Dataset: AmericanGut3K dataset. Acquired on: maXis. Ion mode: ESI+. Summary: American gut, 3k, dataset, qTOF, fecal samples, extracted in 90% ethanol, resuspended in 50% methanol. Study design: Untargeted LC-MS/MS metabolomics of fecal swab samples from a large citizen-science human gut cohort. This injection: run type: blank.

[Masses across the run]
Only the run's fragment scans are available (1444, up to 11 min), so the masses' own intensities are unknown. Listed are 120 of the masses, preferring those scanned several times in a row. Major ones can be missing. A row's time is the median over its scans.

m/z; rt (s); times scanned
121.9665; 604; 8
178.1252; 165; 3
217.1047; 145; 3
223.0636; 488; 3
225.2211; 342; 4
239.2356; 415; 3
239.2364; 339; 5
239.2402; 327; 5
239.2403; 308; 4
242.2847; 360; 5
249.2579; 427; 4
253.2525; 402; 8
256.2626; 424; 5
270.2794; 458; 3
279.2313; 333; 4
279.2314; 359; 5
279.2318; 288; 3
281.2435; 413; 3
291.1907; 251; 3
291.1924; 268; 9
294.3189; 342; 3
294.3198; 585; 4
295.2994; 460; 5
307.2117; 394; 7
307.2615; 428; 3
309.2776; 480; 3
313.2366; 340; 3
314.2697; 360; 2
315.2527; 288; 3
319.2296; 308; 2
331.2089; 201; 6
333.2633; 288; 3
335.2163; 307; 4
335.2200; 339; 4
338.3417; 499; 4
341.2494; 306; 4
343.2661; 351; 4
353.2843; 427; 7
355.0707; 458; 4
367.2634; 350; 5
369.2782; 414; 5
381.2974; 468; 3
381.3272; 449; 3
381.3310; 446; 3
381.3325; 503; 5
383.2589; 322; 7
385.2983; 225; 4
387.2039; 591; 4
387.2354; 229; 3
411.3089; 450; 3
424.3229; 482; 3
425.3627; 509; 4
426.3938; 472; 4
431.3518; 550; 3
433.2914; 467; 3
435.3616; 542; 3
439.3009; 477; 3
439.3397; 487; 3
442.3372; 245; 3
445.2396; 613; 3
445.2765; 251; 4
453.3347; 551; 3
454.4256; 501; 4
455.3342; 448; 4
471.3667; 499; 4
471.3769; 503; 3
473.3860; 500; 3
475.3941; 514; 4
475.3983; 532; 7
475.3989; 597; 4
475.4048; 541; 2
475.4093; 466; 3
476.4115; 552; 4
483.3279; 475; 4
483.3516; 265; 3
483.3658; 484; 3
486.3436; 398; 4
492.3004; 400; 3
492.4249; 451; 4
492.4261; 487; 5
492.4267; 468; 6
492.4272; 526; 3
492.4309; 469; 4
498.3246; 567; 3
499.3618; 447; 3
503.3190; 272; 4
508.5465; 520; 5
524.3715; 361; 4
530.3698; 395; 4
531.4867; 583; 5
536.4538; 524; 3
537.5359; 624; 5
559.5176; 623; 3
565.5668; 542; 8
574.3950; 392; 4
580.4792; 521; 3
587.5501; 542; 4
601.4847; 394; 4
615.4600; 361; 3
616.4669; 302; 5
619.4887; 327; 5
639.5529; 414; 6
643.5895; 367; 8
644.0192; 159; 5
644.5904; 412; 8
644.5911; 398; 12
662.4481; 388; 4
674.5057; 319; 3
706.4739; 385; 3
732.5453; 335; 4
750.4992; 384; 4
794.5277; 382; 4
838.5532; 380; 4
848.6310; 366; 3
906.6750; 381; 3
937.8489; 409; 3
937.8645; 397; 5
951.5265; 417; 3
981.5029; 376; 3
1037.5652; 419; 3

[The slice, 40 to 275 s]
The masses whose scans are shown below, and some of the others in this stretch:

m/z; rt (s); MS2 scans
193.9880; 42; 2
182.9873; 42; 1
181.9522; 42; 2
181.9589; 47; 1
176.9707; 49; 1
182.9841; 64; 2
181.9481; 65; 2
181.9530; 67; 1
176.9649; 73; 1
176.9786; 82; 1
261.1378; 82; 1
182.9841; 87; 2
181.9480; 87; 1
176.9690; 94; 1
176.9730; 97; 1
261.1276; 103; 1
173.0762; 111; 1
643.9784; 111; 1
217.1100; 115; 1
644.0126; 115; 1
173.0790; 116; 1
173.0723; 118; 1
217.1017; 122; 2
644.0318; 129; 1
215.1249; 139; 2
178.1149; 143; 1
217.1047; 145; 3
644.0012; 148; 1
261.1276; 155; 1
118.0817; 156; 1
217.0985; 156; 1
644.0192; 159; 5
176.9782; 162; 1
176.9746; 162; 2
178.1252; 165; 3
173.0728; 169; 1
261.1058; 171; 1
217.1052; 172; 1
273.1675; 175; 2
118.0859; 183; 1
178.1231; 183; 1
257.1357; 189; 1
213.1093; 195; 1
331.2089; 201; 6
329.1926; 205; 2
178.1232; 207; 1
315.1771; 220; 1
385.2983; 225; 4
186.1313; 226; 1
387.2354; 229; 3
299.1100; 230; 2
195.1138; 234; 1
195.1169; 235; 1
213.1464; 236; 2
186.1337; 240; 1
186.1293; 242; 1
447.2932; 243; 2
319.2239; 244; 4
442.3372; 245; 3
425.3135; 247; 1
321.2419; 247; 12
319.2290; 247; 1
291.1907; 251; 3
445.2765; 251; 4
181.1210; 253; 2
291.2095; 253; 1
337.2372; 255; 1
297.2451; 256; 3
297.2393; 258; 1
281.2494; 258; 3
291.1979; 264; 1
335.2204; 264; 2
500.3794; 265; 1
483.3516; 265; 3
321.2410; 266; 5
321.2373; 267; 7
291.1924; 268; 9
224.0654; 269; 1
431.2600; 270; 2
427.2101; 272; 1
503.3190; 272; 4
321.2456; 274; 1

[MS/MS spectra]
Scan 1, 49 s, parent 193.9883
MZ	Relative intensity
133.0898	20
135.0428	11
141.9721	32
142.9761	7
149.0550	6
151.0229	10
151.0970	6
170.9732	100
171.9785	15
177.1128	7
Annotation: Reads as inorganic or metal-containing ion. Estimated probability 0.80.

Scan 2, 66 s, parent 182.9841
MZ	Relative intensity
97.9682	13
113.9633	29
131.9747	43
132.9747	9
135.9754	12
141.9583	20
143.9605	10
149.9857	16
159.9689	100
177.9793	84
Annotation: Reads as inorganic or metal-containing ion. Estimated probability 0.80.

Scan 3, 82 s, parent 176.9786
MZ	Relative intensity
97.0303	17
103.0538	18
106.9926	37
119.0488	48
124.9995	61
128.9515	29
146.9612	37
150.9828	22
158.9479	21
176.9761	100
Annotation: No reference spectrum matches. No confident formula.

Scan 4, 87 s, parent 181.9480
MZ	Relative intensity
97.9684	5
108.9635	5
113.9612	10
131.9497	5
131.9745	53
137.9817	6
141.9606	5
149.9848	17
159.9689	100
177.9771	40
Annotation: Reads as inorganic or metal-containing ion. Estimated probability 0.80.

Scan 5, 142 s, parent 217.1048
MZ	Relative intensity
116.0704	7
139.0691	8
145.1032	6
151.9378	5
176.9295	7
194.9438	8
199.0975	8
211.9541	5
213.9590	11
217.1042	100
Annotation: Tentative composition C6H13N6O3+.

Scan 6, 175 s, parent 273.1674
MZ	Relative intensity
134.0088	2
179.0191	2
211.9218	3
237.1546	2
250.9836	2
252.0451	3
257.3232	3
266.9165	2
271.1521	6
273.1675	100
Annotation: Tentative composition C12H26NaO5+. This scan alone may not settle the call.

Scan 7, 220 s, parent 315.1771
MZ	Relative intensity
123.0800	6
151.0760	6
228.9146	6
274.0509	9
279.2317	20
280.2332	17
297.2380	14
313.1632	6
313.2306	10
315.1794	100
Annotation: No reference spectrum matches. No confident formula.

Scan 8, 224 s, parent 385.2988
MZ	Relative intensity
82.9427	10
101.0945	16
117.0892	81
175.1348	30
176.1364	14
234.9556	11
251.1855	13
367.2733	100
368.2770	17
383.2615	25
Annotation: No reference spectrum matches. No confident formula.

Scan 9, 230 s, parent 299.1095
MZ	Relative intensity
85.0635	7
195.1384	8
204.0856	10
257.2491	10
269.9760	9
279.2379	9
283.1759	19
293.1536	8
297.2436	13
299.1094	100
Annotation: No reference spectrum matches. No confident formula.

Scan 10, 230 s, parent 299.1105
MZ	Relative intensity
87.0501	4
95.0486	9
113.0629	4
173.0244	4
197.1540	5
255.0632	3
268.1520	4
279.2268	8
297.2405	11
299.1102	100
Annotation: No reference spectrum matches. No confident formula.

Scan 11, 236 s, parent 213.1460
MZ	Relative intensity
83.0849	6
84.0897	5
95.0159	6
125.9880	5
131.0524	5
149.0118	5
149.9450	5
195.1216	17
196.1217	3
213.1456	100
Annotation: Tentative composition C10H22NaO3+. Another ion of the same compound would help confirm this.

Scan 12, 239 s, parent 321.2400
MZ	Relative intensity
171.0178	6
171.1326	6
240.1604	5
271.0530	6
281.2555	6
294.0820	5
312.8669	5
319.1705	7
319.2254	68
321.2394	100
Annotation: Tentative composition C20H33O3+. This scan alone may not settle the call.

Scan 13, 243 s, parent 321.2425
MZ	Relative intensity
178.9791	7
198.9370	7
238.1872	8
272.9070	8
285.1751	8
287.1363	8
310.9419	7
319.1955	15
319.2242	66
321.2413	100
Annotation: The ion is C20H33O3+.

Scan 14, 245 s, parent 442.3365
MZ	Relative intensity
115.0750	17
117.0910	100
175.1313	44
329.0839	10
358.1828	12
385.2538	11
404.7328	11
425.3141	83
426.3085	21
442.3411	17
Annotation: Tentative composition C21H48NO8+. This scan alone may not settle the call.

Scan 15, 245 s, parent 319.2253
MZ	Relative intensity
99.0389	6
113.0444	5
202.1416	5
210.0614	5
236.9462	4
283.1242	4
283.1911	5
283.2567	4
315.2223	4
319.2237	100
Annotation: Tentative composition C20H31O3+. This scan alone may not settle the call.

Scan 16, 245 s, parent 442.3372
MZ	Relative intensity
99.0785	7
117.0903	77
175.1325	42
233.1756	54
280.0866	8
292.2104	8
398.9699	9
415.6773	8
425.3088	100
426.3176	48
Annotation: [M+NH4]+ of C21H44O8; a weak lead is PPG (7), CC(O)COC(C)COC(C)COC(C)COC(C)COC(C)COC(C)CO or something close to it. Estimated probability 0.55. Likely class: Organooxygen compounds.
Assigned peaks:
m/z 425.3088 C21H45O8+ (NH3 lost)
m/z 233.1756 C12H25O4+
m/z 175.1325 C9H19O3+
m/z 117.0903 C6H13O2+
Chance of each structure for C21H44O8 [M+NH4]+:
PPG (7), CC(O)COC(C)COC(C)COC(C)COC(C)COC(C)COC(C)CO (22%)
OCCCOCCCOCCCOCCCOCCCOCCCOCCCO (10%)
CC(O)COCC(C)OCC(C)OCC(C)OCC(C)OCC(C)OCC(C)O (5%)
not listed (63%)

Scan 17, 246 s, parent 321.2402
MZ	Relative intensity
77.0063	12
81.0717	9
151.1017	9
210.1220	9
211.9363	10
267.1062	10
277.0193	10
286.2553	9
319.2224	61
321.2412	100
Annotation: Tentative composition C20H33O3+. This scan alone may not settle the call.

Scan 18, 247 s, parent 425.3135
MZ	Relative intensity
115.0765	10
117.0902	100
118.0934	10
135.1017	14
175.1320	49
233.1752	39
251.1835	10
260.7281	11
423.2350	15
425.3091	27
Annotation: Elutes with scan 16, and together they fit one molecule, C21H44O8, as [M+NH4]+ there and [M+H]+ here. [M+H]+ of C21H44O8; a weak lead is PPG (7), CC(O)COC(C)COC(C)COC(C)COC(C)COC(C)COC(C)CO or something close to it. This scan alone may not settle the call. Estimated probability 0.68.
Assigned peaks:
m/z 425.3091 precursor
m/z 251.1835 C12H27O5+ (C9H18O3 lost)
m/z 233.1752 C12H25O4+ (C9H20O4 lost)
m/z 175.1320 C9H19O3+
m/z 135.1017 C6H15O3+
m/z 117.0902 C6H13O2+
Chance of each structure for C21H44O8 [M+H]+:
PPG (7), CC(O)COC(C)COC(C)COC(C)COC(C)COC(C)COC(C)CO (33%)
CC(O)COCC(C)OCC(C)OCC(C)OCC(C)OCC(C)OCC(C)O (5%)
not listed (62%)

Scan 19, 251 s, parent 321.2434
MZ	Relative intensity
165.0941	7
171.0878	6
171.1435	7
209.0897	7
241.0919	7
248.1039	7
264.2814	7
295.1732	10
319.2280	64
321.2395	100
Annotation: Tentative composition C20H33O3+.

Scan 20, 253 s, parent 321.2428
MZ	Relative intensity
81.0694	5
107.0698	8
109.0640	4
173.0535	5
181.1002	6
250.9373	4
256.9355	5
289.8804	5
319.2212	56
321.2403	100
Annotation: Tentative composition C20H33O3+. This scan alone may not settle the call.

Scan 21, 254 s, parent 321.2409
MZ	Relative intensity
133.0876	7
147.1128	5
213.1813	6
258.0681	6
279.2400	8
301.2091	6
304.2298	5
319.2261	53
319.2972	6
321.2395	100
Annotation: Tentative composition C20H33O3+. This scan alone may not settle the call.

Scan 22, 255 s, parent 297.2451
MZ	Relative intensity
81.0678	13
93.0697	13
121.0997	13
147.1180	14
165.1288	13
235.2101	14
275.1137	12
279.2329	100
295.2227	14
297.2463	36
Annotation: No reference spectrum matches. No confident formula. Precursor loses H2O to 279.2329. Low-mass fragments fit 93.0697 C7H9+.

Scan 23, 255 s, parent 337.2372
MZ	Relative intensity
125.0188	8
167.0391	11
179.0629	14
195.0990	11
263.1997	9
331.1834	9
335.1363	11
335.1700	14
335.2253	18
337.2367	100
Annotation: Tentative composition C20H33O4+. This scan alone may not settle the call.

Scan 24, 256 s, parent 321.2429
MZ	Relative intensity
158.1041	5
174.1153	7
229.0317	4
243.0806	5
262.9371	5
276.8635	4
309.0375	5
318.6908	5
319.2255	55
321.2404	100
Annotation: Tentative composition C20H33O3+.

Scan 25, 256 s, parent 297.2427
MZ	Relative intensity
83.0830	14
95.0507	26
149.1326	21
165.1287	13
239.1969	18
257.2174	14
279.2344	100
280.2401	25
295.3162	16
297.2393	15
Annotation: The ion is C18H33O3+.

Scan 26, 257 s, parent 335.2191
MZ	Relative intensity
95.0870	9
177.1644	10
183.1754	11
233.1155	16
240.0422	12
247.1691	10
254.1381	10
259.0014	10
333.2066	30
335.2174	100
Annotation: Tentative composition C18H32NaO4+.

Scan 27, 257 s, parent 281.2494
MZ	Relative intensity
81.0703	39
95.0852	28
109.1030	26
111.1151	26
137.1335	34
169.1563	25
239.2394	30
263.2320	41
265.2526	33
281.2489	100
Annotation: Tentative composition C18H33O2+. This scan alone may not settle the call.

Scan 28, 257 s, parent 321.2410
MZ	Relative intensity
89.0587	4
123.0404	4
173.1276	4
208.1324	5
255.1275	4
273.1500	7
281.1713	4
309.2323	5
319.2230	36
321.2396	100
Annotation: Tentative composition C20H33O3+. This scan alone may not settle the call.

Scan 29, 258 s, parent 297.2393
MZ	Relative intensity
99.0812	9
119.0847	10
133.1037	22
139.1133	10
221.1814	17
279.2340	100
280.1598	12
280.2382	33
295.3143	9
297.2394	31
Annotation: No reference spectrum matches. No confident formula.

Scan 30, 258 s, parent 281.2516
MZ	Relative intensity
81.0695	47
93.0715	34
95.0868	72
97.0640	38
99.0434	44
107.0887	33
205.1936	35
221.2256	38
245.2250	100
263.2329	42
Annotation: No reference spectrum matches. No confident formula. Low-mass fragments fit 81.0695 C6H9+.

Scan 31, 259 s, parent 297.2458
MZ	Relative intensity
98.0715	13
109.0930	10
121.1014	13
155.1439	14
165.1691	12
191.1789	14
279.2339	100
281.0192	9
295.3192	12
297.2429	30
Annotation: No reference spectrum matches. No confident formula. Precursor loses H2O to 279.2339.

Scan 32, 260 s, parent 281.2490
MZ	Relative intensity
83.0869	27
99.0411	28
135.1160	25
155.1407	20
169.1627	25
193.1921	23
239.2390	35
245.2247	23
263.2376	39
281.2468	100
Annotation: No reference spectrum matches. No confident formula. Precursor loses H2O to 263.2376, C2H2O to 239.2390.

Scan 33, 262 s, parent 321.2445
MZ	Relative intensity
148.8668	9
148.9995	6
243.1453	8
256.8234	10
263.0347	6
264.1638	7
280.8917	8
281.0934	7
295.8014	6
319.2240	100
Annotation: Tentative composition C20H33O3+. This scan alone may not settle the call.

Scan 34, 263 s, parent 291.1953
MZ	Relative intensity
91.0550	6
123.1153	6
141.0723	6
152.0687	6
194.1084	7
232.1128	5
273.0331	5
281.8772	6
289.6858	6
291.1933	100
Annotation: Tentative composition C18H27O3+.

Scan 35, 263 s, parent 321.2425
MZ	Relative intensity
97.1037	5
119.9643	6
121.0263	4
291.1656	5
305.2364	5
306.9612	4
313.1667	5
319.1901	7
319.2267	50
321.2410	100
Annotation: The ion is C20H33O3+.

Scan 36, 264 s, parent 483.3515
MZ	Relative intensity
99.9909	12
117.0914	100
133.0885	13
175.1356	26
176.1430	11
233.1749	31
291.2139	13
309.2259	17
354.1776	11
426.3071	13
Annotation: Likely PPG (8), CC(O)COC(C)COC(C)COC(C)COC(C)COC(C)COC(C)COC(C)CO (C24H50O9, [M+H]+).

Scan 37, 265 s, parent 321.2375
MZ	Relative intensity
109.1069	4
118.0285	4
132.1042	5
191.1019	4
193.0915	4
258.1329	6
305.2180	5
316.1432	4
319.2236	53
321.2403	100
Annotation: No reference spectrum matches. Candidate ion formulas, none certain: C15H33N2O5+, score 0.14.

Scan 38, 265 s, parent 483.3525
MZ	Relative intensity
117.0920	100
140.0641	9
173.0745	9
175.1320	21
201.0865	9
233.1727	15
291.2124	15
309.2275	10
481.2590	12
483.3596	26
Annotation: The ion is C24H51O9+. This scan alone may not settle the call.

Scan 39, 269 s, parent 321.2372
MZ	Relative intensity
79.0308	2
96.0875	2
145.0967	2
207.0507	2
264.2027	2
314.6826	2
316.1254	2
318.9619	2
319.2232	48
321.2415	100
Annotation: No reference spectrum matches. Candidate ion formulas, none certain: C15H33N2O5+, score 0.10.

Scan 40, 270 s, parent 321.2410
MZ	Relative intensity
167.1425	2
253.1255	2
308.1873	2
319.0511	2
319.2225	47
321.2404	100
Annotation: Tentative composition C20H33O3+. This scan alone may not settle the call.

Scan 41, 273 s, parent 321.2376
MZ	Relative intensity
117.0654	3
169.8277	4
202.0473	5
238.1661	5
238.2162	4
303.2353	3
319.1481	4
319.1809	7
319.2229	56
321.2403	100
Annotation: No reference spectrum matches. Candidate ion formulas, none certain: C15H33N2O5+, score 0.13. Low-mass fragments fit 117.0654 C4H9N2O2+.

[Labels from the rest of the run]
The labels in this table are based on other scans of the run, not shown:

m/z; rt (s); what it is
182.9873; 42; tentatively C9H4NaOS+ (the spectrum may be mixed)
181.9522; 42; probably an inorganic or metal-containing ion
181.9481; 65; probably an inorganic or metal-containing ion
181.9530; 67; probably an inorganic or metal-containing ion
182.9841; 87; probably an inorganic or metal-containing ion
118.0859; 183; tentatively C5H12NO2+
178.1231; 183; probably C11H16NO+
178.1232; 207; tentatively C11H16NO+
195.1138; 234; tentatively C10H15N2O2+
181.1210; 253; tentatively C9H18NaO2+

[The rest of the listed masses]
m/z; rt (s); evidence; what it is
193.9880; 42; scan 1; probably an inorganic or metal-containing ion
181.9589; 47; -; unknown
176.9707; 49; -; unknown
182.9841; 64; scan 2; probably an inorganic or metal-containing ion
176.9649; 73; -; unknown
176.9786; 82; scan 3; unknown
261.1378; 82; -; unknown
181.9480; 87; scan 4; probably an inorganic or metal-containing ion
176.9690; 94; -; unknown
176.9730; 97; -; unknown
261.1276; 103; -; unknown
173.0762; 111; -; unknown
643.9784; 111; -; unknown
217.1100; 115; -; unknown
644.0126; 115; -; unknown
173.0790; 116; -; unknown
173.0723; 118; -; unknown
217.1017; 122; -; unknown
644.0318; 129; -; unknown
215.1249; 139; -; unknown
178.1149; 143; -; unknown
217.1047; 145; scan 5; tentatively C6H13N6O3+
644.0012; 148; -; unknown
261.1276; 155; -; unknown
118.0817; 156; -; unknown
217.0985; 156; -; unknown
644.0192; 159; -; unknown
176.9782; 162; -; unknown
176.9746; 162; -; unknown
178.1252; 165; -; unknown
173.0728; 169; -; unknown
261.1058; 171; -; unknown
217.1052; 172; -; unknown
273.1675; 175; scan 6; tentatively C12H26NaO5+
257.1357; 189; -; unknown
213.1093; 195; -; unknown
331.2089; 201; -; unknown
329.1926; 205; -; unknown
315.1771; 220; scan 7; unknown
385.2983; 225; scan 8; unknown
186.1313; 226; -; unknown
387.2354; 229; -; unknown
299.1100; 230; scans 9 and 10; unknown
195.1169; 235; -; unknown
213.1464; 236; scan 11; tentatively C10H22NaO3+
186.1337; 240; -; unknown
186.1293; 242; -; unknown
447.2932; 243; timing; probably [M+Na]+ of the molecule that gives 425.3135 (tentatively PPG (7) or an isomer), usually a lab contaminant
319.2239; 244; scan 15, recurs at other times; tentatively C20H31O3+ (perhaps background, or a peak's tail)
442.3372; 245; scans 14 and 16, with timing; probably [M+NH4]+ of the molecule that gives 425.3135 (tentatively PPG (7) or an isomer), usually a lab contaminant
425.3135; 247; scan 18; tentatively PPG (7) or an isomer, C21H44O8 [M+H]+, usually a lab contaminant
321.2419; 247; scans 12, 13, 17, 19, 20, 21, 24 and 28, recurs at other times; tentatively C20H33O3+ (perhaps background, or a peak's tail)
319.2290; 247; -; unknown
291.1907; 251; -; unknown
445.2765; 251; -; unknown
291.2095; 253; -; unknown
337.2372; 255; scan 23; tentatively C20H33O4+
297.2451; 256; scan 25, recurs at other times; probably C18H33O3+ (perhaps background, or a peak's tail)
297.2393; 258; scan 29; unknown
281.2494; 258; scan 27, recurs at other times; tentatively C18H33O2+ (perhaps background, or a peak's tail)
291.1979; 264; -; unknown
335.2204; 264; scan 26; tentatively C18H32NaO4+
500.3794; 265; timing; probably [M+NH4]+ of the molecule that gives 483.3516 (likely PPG (8)), usually a lab contaminant
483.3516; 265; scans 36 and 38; likely PPG (8), C24H50O9 [M+H]+, usually a lab contaminant
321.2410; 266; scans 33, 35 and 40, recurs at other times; tentatively C20H33O3+ (perhaps background, or a peak's tail)
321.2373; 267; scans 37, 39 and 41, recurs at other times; unknown (perhaps background, or a peak's tail)
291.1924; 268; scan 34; tentatively C18H27O3+
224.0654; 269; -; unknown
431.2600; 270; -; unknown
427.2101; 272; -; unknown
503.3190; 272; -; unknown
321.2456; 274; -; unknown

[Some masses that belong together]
- At 247 s, 3 masses probably come from one molecule, tentatively PPG (7) or an isomer (C21H44O8), usually a lab contaminant: 425.3135 [M+H]+, 447.2932 [M+Na]+ and 442.3372 [M+NH4]+.
- At 265 s, 2 masses probably come from one molecule, likely PPG (8) (C24H50O9), usually a lab contaminant: 483.3516 [M+H]+ and 500.3794 [M+NH4]+.